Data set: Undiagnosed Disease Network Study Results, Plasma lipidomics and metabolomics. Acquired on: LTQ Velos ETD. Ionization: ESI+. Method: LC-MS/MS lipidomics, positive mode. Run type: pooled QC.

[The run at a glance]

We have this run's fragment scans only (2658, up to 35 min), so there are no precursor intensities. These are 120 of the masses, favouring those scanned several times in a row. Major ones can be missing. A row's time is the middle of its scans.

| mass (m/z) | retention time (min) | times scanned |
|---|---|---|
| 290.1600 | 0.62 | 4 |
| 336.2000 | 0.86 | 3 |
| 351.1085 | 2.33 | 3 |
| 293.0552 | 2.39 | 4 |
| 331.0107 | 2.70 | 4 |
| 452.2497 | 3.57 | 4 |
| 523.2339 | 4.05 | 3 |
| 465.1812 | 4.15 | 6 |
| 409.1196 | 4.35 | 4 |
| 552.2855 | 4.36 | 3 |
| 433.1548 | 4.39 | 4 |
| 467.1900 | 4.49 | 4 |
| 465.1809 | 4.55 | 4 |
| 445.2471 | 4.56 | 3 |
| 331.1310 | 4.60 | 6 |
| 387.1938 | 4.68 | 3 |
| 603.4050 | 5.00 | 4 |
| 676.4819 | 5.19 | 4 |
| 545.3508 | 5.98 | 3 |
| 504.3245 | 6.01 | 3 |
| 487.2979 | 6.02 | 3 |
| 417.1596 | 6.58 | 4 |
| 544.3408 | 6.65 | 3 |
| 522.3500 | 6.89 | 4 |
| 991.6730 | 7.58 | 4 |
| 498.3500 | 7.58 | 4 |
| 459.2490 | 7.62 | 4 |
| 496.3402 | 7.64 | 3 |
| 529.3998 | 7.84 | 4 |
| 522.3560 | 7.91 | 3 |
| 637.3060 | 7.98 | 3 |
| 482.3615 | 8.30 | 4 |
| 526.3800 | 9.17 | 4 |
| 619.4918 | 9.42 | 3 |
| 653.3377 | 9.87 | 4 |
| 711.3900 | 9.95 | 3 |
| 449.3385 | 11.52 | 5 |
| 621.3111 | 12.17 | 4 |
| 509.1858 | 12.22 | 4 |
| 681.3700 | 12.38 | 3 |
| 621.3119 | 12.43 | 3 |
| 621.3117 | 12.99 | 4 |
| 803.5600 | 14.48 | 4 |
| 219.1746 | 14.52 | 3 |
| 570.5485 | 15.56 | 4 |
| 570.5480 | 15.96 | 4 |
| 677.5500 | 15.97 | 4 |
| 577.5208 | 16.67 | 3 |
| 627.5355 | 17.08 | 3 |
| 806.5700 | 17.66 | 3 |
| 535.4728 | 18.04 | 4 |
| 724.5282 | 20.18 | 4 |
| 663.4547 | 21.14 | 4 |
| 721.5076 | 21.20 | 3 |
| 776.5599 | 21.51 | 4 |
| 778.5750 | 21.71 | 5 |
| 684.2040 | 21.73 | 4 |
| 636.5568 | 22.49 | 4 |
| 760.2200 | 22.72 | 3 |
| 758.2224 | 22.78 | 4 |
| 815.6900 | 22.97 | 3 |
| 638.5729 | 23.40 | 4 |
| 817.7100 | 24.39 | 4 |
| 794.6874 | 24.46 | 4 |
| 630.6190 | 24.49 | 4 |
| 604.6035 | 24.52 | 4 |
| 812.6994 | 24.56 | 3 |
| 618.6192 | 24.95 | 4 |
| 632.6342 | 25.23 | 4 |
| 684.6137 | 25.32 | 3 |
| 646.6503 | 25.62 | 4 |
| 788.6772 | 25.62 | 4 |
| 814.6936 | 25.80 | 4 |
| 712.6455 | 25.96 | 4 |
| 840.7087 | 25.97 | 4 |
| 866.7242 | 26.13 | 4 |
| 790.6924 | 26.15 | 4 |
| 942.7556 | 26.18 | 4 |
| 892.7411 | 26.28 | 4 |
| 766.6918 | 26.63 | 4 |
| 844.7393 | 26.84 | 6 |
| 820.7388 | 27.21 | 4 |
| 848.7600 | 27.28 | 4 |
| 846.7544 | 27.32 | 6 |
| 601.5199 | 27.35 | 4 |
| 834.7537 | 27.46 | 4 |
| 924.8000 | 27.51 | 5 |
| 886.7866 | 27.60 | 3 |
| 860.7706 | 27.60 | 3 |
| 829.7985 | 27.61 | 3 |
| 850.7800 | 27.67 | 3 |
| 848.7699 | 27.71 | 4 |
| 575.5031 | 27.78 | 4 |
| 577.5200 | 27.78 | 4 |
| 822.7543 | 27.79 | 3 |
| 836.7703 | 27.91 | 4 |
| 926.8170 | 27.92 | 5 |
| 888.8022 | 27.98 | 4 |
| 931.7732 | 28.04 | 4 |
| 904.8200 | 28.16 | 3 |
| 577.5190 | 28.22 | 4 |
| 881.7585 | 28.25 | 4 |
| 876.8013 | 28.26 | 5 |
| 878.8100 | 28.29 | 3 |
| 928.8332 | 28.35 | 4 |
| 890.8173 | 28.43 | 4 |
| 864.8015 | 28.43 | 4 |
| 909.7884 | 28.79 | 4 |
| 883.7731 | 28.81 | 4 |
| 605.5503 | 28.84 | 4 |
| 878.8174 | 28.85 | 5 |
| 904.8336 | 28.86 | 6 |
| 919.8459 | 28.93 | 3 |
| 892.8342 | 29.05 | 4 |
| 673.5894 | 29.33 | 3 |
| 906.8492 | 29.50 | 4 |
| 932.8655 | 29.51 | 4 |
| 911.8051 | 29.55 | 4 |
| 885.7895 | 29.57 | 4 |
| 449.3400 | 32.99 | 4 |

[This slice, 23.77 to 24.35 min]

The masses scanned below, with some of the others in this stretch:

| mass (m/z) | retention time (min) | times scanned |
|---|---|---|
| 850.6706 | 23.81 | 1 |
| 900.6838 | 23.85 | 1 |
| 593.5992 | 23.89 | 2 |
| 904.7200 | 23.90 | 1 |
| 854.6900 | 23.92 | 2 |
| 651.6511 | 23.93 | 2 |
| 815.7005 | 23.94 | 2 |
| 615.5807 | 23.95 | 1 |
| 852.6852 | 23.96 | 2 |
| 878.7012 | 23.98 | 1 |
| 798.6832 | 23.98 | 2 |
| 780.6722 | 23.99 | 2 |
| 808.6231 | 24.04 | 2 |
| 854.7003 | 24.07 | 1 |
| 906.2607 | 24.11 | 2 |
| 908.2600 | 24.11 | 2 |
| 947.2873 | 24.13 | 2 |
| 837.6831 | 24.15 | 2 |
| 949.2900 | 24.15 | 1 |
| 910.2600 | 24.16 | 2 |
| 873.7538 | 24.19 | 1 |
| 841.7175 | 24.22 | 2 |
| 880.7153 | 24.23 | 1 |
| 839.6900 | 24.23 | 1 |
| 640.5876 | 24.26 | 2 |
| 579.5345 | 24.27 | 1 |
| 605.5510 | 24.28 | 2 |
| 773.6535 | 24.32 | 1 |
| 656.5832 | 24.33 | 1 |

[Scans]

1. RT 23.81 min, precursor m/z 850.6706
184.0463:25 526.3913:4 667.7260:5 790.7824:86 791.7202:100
Tentative composition C50H93NO7P+. This scan alone may not settle the call. Some main peaks are unassigned, so the spectrum may be mixed.

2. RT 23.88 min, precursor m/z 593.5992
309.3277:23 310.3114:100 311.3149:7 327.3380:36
[M+H]+ of C38H76N2O2; probably CCCCCCCCCCCCCCCCCC(=O)NCCNC(=O)CCCCCCCCCCCCCCCCC or a near isomer. Likely class: Fatty Acyls.
Annotated peaks:
  309.3277: C20H41N2+
  310.3114: C20H40NO+
  327.3380: C20H43N2O+

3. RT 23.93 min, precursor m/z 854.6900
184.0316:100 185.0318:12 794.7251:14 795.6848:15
Tentative composition C50H95NO7P+. The selected precursor is its M+2 isotope peak.

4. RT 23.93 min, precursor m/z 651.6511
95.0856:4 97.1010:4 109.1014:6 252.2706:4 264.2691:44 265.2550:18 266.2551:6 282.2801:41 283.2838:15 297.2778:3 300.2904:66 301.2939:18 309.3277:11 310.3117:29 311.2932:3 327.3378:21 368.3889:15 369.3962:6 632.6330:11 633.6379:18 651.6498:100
Reads as inorganic or metal-containing ion. This scan alone may not settle the call.

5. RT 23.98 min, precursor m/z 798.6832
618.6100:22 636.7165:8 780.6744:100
Likely the lipid HexCer 41:1;O2 (C47H91NO8, [M+H]+). This scan alone may not settle the call.
Annotated peaks:
  618.6100: C45H78+•
  780.6744: C47H90NO7+ loss of H2O

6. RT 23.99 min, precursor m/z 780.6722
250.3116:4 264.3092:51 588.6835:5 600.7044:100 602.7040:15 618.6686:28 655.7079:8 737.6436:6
Composition C47H90NO7+; not identified further. This scan alone may not settle the call. Some main peaks are unassigned, so the spectrum may be mixed.

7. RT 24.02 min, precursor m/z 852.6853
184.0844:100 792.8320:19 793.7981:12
Tentative composition C50H95NO7P+. This scan alone may not settle the call.

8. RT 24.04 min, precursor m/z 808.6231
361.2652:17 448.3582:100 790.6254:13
Composition C47H87NO7P+; not identified further. This scan alone may not settle the call.

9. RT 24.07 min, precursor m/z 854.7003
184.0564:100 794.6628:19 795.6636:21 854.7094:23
Tentative composition C50H97NO7P+. This scan alone may not settle the call.

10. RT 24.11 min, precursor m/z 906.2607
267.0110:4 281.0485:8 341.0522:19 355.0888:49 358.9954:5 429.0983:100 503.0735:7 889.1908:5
Reads as siloxane background ion. This scan alone may not settle the call.

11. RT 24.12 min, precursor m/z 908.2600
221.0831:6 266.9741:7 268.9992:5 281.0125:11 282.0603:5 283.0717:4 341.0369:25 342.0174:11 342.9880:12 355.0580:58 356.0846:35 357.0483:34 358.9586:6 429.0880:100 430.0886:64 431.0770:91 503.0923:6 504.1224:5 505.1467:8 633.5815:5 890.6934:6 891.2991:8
Reads as siloxane background ion. This scan alone may not settle the call.

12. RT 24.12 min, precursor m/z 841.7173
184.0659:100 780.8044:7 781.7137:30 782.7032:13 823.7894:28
Likely the lipid SM 44:2;O2 (C49H97N2O6P, [M+H]+). This scan alone may not settle the call.

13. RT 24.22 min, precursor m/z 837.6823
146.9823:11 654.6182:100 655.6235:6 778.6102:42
Likely the lipid SM 42:1;O2 (C47H95N2O6P, [M+Na]+).
Annotated peaks:
  146.9823: C2H5NaO4P+
  778.6102: C44H86NNaO6P+ loss of C3H9N

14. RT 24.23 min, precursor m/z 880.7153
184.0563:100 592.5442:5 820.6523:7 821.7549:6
Tentative composition C52H99NO7P+. This scan alone may not settle the call.

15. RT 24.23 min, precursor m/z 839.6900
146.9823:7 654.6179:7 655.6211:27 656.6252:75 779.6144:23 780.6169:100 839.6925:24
Tentative composition C47H95N2NaO6P+. Likely class: Sphingolipids. The selected precursor is its M+2 isotope peak.

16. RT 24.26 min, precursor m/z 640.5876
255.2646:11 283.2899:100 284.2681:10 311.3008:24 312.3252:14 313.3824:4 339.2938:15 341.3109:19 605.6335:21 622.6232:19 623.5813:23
Tentative composition C39H78NO5+. Some main peaks are unassigned, so the spectrum may be mixed.

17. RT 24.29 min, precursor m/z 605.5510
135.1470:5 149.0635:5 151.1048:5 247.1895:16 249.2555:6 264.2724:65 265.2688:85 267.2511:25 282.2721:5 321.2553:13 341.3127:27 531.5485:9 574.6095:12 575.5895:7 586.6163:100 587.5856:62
Composition C39H73O4+; not identified further. This scan alone may not settle the call.

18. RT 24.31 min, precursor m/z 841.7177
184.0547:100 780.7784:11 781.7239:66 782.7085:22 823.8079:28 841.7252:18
Composition C49H98N2O6P+; not identified further. This scan alone may not settle the call. Some main peaks are unassigned, so the spectrum may be mixed.

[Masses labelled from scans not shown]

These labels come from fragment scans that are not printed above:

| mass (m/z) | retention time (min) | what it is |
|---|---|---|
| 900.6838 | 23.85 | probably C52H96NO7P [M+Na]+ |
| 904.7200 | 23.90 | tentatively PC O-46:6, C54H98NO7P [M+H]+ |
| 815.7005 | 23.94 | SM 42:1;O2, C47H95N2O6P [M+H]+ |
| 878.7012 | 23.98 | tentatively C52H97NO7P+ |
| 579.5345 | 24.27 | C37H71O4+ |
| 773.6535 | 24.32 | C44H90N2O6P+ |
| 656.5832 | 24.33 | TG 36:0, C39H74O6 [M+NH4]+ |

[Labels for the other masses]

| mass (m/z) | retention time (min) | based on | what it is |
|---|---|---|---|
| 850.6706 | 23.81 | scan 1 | tentatively C50H93NO7P+ (the spectrum may be mixed) |
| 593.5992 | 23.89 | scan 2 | likely CCCCCCCCCCCCCCCCCC(=O)NCCNC(=O)CCCCCCCCCCCCCCCCC or an isomer, C38H76N2O2 [M+H]+, usually a lab contaminant |
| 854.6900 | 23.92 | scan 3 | perhaps an isotope peak of C50H95NO7P+ |
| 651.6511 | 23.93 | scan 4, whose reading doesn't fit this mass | no label |
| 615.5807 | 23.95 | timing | probably [M+Na]+ of the molecule that gives 593.5992 (C38H76N2O2), usually a lab contaminant |
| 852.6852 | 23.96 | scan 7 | tentatively C50H95NO7P+ |
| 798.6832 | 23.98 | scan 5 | likely HexCer 41:1;O2, C47H91NO8 [M+H]+ |
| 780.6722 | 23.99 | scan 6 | probably C47H90NO7+ (the spectrum may be mixed) |
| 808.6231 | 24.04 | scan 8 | probably C47H87NO7P+ |
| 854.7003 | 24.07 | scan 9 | tentatively C50H97NO7P+ |
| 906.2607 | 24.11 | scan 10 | probably a siloxane background ion |
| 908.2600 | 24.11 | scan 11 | probably a siloxane background ion |
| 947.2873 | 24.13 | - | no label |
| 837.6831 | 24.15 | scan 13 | likely SM 42:1;O2, C47H95N2O6P [M+Na]+ |
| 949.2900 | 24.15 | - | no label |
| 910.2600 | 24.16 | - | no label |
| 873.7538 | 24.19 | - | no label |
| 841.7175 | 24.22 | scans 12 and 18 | likely SM 44:2;O2, C49H97N2O6P [M+H]+ |
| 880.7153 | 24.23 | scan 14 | tentatively C52H99NO7P+ |
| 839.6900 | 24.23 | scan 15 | perhaps an isotope peak of C47H95N2NaO6P+ |
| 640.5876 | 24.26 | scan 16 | tentatively C39H78NO5+ (the spectrum may be mixed) |
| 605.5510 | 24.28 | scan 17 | probably C39H73O4+ |

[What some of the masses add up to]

- At 23.89 min, 2 masses probably come from one molecule, likely CCCCCCCCCCCCCCCCCC(=O)NCCNC(=O)CCCCCCCCCCCCCCCCC or an isomer (C38H76N2O2), usually a lab contaminant: 593.5992 [M+H]+ and 615.5807 [M+Na]+.